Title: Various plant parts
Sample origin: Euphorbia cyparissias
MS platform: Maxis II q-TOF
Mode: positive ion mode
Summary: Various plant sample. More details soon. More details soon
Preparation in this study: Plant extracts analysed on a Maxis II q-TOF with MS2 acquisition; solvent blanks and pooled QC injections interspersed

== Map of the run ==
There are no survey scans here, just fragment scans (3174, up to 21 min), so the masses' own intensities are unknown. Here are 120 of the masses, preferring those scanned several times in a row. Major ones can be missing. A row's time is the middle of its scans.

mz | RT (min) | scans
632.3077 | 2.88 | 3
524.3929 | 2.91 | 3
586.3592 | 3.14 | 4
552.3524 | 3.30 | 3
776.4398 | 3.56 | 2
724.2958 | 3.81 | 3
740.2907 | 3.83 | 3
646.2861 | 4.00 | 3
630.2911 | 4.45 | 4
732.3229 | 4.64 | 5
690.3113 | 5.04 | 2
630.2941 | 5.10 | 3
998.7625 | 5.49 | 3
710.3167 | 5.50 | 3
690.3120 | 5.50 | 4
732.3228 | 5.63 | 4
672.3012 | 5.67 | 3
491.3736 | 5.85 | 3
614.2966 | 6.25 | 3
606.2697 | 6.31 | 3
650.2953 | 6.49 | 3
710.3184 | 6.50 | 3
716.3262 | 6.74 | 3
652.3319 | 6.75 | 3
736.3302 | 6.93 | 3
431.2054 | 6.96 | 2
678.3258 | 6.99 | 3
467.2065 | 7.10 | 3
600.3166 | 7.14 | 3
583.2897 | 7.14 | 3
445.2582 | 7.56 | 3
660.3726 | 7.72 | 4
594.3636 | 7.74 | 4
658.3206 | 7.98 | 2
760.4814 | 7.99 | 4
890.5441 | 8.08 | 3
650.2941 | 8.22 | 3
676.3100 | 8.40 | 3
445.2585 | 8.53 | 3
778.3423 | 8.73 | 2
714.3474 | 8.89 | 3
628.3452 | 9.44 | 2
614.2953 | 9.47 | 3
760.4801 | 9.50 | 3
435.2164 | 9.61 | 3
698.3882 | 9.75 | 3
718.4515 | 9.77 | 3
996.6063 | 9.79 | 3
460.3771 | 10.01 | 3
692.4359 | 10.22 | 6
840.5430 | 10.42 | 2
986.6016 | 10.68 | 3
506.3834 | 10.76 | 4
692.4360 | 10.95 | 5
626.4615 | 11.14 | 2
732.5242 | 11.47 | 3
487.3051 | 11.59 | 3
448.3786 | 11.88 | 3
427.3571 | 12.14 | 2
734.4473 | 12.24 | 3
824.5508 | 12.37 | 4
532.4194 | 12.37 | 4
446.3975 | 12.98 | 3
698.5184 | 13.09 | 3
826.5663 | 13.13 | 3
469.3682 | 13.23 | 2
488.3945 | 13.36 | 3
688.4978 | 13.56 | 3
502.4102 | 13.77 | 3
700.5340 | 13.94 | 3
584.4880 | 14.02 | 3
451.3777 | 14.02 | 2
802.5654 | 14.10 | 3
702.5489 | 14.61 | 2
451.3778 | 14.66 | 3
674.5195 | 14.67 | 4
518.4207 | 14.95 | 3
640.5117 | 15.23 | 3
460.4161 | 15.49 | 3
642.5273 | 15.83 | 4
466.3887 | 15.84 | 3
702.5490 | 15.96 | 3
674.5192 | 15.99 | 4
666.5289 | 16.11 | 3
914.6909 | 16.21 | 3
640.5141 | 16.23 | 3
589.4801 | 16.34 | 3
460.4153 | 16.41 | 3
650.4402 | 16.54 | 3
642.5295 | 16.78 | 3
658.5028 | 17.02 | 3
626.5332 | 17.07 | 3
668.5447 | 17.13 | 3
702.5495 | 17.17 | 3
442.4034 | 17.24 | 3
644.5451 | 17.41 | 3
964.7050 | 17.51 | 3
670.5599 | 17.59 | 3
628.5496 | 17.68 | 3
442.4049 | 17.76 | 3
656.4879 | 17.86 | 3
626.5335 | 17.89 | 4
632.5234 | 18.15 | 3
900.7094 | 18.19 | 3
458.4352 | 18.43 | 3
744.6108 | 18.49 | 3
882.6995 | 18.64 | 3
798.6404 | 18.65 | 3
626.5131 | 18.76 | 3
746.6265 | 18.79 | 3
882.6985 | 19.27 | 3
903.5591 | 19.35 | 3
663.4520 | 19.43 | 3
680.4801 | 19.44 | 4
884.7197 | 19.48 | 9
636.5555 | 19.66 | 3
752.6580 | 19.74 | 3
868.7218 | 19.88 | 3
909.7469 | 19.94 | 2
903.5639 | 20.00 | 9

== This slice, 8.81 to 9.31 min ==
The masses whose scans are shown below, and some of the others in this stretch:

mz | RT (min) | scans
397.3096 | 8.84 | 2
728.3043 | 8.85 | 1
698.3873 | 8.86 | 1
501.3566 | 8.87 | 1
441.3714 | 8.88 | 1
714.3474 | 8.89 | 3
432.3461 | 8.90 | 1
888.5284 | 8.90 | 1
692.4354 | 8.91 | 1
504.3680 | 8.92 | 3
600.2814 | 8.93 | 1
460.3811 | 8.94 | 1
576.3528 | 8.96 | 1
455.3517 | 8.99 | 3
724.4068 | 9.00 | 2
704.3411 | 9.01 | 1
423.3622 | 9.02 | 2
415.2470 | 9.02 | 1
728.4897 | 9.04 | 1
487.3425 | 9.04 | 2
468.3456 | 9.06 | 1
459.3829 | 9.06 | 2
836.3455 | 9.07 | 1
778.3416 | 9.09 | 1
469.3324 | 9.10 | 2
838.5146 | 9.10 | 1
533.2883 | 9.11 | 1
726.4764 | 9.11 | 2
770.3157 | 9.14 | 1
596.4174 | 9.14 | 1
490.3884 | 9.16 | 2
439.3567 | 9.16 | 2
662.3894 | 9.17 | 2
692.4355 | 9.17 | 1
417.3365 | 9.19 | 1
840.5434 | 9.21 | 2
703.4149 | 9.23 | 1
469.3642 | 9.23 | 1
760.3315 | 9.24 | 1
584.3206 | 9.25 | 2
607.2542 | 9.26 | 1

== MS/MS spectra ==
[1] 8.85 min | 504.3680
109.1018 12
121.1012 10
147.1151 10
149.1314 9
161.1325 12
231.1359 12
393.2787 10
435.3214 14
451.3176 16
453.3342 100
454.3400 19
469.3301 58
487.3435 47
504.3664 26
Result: C30H50NO5+; most likely C30H46O5 as [M+NH4]+. No structure assigned.
Annotated peaks:
109.1018: C8H13+
147.1151: C11H15+
149.1314: C11H17+
161.1325: C12H17+
231.1359: C15H19O2+
393.2787: C27H37O2+
451.3176: C30H43O3+ (loss of 2 H2O + NH3)
469.3301: C30H45O4+ (loss of H2O + NH3)
487.3435: C30H47O5+ (loss of NH3)
504.3664: precursor

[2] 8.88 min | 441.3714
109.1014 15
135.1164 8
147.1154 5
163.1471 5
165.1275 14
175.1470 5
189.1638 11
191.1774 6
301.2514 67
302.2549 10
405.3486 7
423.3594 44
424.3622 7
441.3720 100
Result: C30H49O2+; most likely C30H48O2 as [M+H]+. No structure assigned.
Annotated peaks:
109.1014: C8H13+
135.1164: C10H15+
147.1154: C11H15+
163.1471: C12H19+
165.1275: C11H17O+
175.1470: C13H19+
189.1638: C14H21+
191.1774: C14H23+
301.2514: C21H33O+
405.3486: C30H45+ (loss of 2 H2O)
423.3594: C30H47O+ (loss of H2O)
441.3720: precursor

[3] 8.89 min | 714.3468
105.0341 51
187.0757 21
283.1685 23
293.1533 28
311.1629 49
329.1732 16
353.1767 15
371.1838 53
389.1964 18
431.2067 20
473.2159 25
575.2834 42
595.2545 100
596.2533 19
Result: C38H52NO12+; most likely C38H48O12 as [M+NH4]+. No structure assigned.
Annotated peaks:
105.0341: C7H5O+
187.0757: C12H11O2+
283.1685: C19H23O2+
293.1533: C20H21O2+
311.1629: C20H23O3+
329.1732: C20H25O4+
371.1838: C22H27O5+
473.2159: C26H33O8+
575.2834: C31H43O10+
595.2545: C33H39O10+
596.2533: C32H38NO10+

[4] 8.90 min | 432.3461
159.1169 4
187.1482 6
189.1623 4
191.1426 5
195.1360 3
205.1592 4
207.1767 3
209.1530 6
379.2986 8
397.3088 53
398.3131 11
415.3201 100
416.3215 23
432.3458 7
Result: The ion is C27H46NO3+.
Annotated peaks:
159.1169: C12H15+
187.1482: C14H19+
191.1426: C13H19O+
209.1530: C13H21O2+
379.2986: C27H39O+ (loss of 2 H2O + NH3)
397.3088: C27H41O2+ (loss of H2O + NH3)
415.3201: C27H43O3+ (loss of NH3)
432.3458: precursor

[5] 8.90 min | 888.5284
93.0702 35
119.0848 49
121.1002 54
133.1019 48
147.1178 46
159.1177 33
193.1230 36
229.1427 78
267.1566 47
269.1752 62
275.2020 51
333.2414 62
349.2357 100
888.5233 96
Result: Low-mass fragments fit 93.0702 C7H9+.

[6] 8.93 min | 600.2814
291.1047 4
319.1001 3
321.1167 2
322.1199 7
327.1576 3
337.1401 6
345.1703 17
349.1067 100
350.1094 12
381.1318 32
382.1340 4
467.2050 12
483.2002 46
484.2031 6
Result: Formula candidates: C32H42NO10+, score 0.21.

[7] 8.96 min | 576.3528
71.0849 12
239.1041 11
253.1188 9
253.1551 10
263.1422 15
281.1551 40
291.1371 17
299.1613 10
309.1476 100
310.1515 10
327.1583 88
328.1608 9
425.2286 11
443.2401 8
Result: Tentative composition C32H50NO8+.
Annotated peaks:
71.0849: C5H11+
239.1041: C16H15O2+
253.1188: C17H17O2+
253.1551: C18H21O+
263.1422: C19H19O+
281.1551: C19H21O2+
291.1371: C20H19O2+
299.1613: C19H23O3+
309.1476: C20H21O3+
327.1583: C20H23O4+
443.2401: C26H35O6+

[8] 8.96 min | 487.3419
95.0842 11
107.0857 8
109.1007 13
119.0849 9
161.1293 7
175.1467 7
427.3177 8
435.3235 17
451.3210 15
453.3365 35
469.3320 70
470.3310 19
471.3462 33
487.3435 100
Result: The ion is C30H47O5+.
Annotated peaks:
95.0842: C7H11+
107.0857: C8H11+
109.1007: C8H13+
119.0849: C9H11+
175.1467: C13H19+
427.3177: C28H43O3+ (loss of C2H4O2)
451.3210: C30H43O3+ (loss of 2 H2O)
469.3320: C30H45O4+ (loss of H2O)
487.3435: precursor

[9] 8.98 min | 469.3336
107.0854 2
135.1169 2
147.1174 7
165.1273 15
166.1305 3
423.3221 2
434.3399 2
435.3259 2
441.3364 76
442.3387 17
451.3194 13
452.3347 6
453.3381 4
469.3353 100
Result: Tentative composition C30H45O4+.
Annotated peaks:
147.1174: C11H15+
165.1273: C11H17O+
441.3364: C29H45O3+ (loss of CO)
451.3194: C30H43O3+ (loss of H2O)
469.3353: precursor

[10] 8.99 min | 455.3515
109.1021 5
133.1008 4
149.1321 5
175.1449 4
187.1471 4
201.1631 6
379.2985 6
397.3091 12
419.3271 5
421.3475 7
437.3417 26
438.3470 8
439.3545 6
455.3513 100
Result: The ion is C30H47O3+.
Annotated peaks:
109.1021: C8H13+
149.1321: C11H17+
187.1471: C14H19+
201.1631: C15H21+
379.2985: C27H39O+ (loss of C3H8O2)
397.3091: C27H41O2+ (loss of C3H6O)
419.3271: C30H43O+ (loss of 2 H2O)
437.3417: C30H45O2+ (loss of H2O)
455.3513: precursor

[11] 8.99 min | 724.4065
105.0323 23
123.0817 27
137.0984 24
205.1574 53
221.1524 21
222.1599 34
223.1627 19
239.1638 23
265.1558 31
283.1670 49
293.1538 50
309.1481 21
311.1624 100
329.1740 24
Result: Formula candidates: C34H63NO13P+, score 0.25.

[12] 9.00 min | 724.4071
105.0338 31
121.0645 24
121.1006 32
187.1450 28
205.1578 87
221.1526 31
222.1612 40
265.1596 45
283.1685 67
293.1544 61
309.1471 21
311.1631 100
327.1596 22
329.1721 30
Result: Formula candidates: C41H58NO10+, score 0.13.

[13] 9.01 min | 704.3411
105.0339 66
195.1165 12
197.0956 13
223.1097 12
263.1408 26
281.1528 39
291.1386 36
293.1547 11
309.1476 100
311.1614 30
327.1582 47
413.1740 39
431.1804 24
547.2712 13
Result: Formula candidates: C40H50NO10+, score 0.13.

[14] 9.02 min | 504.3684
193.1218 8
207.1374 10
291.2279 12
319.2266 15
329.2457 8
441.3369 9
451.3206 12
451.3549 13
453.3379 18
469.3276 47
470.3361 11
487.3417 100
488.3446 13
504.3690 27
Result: C30H50NO5+; most likely C30H46O5 as [M+NH4]+. No structure assigned.
Annotated peaks:
193.1218: C12H17O2+
207.1374: C13H19O2+
291.2279: C19H31O2+
319.2266: C20H31O3+
329.2457: C22H33O2+
441.3369: C29H45O3+ (loss of CH5NO2)
451.3206: C30H43O3+ (loss of 2 H2O + NH3)
469.3276: C30H45O4+ (loss of H2O + NH3)
487.3417: C30H47O5+ (loss of NH3)
504.3690: precursor

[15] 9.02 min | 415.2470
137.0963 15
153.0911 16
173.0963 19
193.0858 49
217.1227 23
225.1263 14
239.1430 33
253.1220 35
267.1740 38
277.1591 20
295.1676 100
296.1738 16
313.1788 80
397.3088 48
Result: The ion is C25H35O5+. Class: Prenol lipids.
Annotated peaks:
137.0963: C9H13O+
153.0911: C9H13O2+
173.0963: C12H13O+
193.0858: C11H13O3+
217.1227: C14H17O2+
225.1263: C16H17O+
239.1430: C17H19O+
253.1220: C17H17O2+
267.1740: C19H23O+
295.1676: C20H23O2+
313.1788: C20H25O3+

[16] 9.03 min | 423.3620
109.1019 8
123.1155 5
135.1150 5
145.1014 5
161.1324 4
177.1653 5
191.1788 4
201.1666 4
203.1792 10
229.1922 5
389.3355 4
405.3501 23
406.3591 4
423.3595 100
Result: The ion is C30H47O+.
Annotated peaks:
109.1019: C8H13+
123.1155: C9H15+
135.1150: C10H15+
145.1014: C11H13+
161.1324: C12H17+
177.1653: C13H21+
191.1788: C14H23+
203.1792: C15H23+
229.1922: C17H25+
405.3501: C30H45+ (loss of H2O)
423.3595: precursor

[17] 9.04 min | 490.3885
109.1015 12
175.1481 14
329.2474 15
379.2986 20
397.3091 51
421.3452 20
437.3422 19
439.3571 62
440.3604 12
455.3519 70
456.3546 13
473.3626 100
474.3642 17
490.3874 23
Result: Tentative composition C30H52NO4+.
Annotated peaks:
109.1015: C8H13+
175.1481: C13H19+
329.2474: C22H33O2+
379.2986: C27H39O+
397.3091: C27H41O2+
437.3422: C30H45O2+ (loss of 2 H2O + NH3)
455.3519: C30H47O3+ (loss of H2O + NH3)
473.3626: C30H49O4+ (loss of NH3)
490.3874: precursor

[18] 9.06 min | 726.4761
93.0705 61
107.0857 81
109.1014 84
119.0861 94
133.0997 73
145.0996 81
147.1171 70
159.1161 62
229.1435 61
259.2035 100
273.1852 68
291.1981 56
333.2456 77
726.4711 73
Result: The ion is C39H68NO11+.
Annotated peaks:
93.0705: C7H9+
107.0857: C8H11+
109.1014: C8H13+
119.0861: C9H11+
145.0996: C11H13+
147.1171: C11H15+
159.1161: C12H15+
229.1435: C12H21O4+
259.2035: C18H27O+
273.1852: C18H25O2+
726.4711: precursor

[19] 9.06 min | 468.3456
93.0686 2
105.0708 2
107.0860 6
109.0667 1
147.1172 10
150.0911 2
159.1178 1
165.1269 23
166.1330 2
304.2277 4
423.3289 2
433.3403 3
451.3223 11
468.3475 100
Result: Formula candidates: C30H46NO3+, score 0.74; C23H51NO6P+, score 0.17. If C30H46NO3+: fragments: 451.3223 C30H43O3+, 423.3289 C29H43O2+, 304.2277 C19H30NO2+, 165.1269 C11H17O+, 159.1178 C12H15+, 150.0911 C9H12NO+, 147.1172 C11H15+, 107.0860 C8H11+, 105.0708 C8H9+, 93.0686 C7H9+. Neutral losses: NH3 to 451.3223.

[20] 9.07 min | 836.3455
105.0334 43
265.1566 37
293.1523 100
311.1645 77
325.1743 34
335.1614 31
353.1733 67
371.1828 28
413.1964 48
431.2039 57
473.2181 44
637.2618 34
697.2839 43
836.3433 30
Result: The ion is C44H54NO15+.
Annotated peaks:
105.0334: C7H5O+
265.1566: C19H21O+
293.1523: C20H21O2+
311.1645: C20H23O3+
335.1614: C22H23O3+
353.1733: C22H25O4+
637.2618: C35H41O11+
697.2839: C37H45O13+
836.3433: precursor

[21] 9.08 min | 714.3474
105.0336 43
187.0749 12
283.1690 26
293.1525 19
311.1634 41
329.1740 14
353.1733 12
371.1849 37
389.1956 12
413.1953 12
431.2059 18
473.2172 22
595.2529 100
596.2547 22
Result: C38H52NO12+; most likely C38H48O12 as [M+NH4]+. No structure assigned.
Annotated peaks:
105.0336: C7H5O+
187.0749: C12H11O2+
283.1690: C19H23O2+
293.1525: C20H21O2+
311.1634: C20H23O3+
329.1740: C20H25O4+
353.1733: C22H25O4+
371.1849: C22H27O5+
389.1956: C22H29O6+
413.1953: C24H29O6+
431.2059: C24H31O7+
473.2172: C26H33O8+
595.2529: C33H39O10+

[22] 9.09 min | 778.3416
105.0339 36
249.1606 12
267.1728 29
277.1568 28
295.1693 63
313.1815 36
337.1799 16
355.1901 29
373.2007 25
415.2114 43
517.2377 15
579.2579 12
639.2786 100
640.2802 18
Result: The ion is C42H52NO13+.
Annotated peaks:
105.0339: C7H5O+
249.1606: C19H21+
267.1728: C19H23O+
277.1568: C20H21O+
295.1693: C20H23O2+
337.1799: C22H25O3+
355.1901: C22H27O4+
373.2007: C22H29O5+
415.2114: C24H31O6+
517.2377: C28H37O9+
579.2579: C33H39O9+
639.2786: C35H43O11+

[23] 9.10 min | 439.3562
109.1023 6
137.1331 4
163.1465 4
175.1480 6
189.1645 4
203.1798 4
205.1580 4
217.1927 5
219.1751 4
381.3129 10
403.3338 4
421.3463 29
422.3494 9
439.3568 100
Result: The ion is C30H47O2+.
Annotated peaks:
109.1023: C8H13+
137.1331: C10H17+
163.1465: C12H19+
175.1480: C13H19+
189.1645: C14H21+
203.1798: C15H23+
205.1580: C14H21O+
217.1927: C16H25+
219.1751: C15H23O+
381.3129: C27H41O+ (loss of C3H6O)
403.3338: C30H43+ (loss of 2 H2O)
421.3463: C30H45O+ (loss of H2O)
439.3568: precursor

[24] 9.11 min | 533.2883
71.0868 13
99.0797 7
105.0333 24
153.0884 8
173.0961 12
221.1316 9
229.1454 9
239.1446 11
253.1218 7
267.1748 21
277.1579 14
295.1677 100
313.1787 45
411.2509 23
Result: The ion is C33H41O6+. Class: Prenol lipids.
Annotated peaks:
71.0868: C5H11+
99.0797: C6H11O+
105.0333: C7H5O+
173.0961: C12H13O+
221.1316: C17H17+
229.1454: C12H21O4+
239.1446: C17H19O+
253.1218: C17H17O2+
267.1748: C19H23O+
277.1579: C20H21O+
295.1677: C20H23O2+
313.1787: C20H25O3+
411.2509: C26H35O4+

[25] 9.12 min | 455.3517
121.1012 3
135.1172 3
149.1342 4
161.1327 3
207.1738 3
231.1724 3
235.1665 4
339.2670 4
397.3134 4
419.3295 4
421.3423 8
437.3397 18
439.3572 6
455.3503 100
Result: The ion is C30H47O3+.
Annotated peaks:
135.1172: C10H15+
161.1327: C12H17+
207.1738: C14H23O+
231.1724: C16H23O+
235.1665: C15H23O2+
339.2670: C24H35O+
397.3134: C27H41O2+ (loss of C3H6O)
419.3295: C30H43O+ (loss of 2 H2O)
437.3397: C30H45O2+ (loss of H2O)
455.3503: precursor

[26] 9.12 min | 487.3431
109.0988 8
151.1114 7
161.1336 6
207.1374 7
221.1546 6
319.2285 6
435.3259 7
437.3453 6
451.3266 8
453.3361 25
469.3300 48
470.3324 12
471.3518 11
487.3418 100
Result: Tentative composition C30H47O5+.
Annotated peaks:
151.1114: C10H15O+
161.1336: C12H17+
207.1374: C13H19O2+
221.1546: C14H21O2+
319.2285: C20H31O3+
469.3300: C30H45O4+ (loss of H2O)
487.3418: precursor

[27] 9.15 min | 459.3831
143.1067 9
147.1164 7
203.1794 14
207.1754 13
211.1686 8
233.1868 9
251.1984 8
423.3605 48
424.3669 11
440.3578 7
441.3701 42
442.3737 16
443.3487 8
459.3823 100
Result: C30H51O3+; most likely C30H50O3 as [M+H]+. No structure assigned.
Annotated peaks:
143.1067: C8H15O2+
147.1164: C11H15+
203.1794: C15H23+
207.1754: C14H23O+
211.1686: C13H23O2+
233.1868: C16H25O+
251.1984: C16H27O2+
423.3605: C30H47O+ (loss of 2 H2O)
441.3701: C30H49O2+ (loss of H2O)
443.3487: C29H47O3+ (loss of CH4)
459.3823: precursor

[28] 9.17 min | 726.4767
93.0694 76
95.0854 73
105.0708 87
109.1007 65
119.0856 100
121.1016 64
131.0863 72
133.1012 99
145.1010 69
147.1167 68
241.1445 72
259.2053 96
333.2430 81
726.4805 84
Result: The ion is C39H68NO11+.
Annotated peaks:
93.0694: C7H9+
95.0854: C7H11+
105.0708: C8H9+
109.1007: C8H13+
119.0856: C9H11+
131.0863: C10H11+
145.1010: C11H13+
147.1167: C11H15+
241.1445: C13H21O4+
259.2053: C18H27O+
333.2430: C21H33O3+
726.4805: precursor

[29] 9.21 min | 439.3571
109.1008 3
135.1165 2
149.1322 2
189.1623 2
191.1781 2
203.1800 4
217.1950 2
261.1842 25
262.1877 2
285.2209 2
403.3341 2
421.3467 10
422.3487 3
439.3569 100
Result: The ion is C30H47O2+.
Annotated peaks:
109.1008: C8H13+
135.1165: C10H15+
149.1322: C11H17+
189.1623: C14H21+
191.1781: C14H23+
203.1800: C15H23+
217.1950: C16H25+
261.1842: C17H25O2+
285.2209: C20H29O+
403.3341: C30H43+ (loss of 2 H2O)
421.3467: C30H45O+ (loss of H2O)
439.3569: precursor

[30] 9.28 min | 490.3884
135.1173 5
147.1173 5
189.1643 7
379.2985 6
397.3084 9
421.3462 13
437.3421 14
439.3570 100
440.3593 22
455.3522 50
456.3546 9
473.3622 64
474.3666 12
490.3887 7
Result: The ion is C30H52NO4+.

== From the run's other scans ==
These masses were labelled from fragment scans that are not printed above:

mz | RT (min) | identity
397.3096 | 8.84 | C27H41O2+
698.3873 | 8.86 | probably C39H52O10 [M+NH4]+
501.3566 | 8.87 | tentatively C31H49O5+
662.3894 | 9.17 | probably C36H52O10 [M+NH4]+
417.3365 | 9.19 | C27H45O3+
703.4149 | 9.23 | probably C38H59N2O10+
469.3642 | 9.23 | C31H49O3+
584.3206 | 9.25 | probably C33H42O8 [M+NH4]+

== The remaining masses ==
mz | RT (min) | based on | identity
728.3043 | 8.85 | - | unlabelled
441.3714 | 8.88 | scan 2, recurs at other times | probably C30H48O2 [M+H]+ (perhaps background, or a peak's tail)
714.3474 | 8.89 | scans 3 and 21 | probably C38H48O12 [M+NH4]+
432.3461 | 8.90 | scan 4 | C27H46NO3+
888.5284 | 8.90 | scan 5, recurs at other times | unlabelled (perhaps background, or a peak's tail)
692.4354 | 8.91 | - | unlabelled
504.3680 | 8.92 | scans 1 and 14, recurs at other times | probably C30H46O5 [M+NH4]+ (perhaps background, or a peak's tail)
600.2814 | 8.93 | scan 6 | unlabelled
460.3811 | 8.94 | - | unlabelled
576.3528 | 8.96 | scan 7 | tentatively C32H50NO8+
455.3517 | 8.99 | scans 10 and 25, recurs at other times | C30H47O3+ (perhaps background, or a peak's tail)
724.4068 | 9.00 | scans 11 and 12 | unlabelled
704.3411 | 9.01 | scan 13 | unlabelled
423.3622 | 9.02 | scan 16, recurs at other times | C30H47O+ (perhaps background, or a peak's tail)
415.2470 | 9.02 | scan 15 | C25H35O5+
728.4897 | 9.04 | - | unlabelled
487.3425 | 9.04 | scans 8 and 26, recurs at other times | C30H47O5+ (perhaps background, or a peak's tail)
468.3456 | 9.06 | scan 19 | unlabelled
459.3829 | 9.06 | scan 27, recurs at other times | probably C30H50O3 [M+H]+ (perhaps background, or a peak's tail)
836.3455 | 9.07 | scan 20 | C44H54NO15+
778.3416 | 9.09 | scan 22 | C42H52NO13+
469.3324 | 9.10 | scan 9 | tentatively C30H45O4+
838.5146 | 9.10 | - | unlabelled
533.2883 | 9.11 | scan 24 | C33H41O6+
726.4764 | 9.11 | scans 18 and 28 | C39H68NO11+
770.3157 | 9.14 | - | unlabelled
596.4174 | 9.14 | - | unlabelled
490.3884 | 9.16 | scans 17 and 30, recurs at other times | tentatively C30H52NO4+ (perhaps background, or a peak's tail)
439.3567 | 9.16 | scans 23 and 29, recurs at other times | C30H47O2+ (perhaps background, or a peak's tail)
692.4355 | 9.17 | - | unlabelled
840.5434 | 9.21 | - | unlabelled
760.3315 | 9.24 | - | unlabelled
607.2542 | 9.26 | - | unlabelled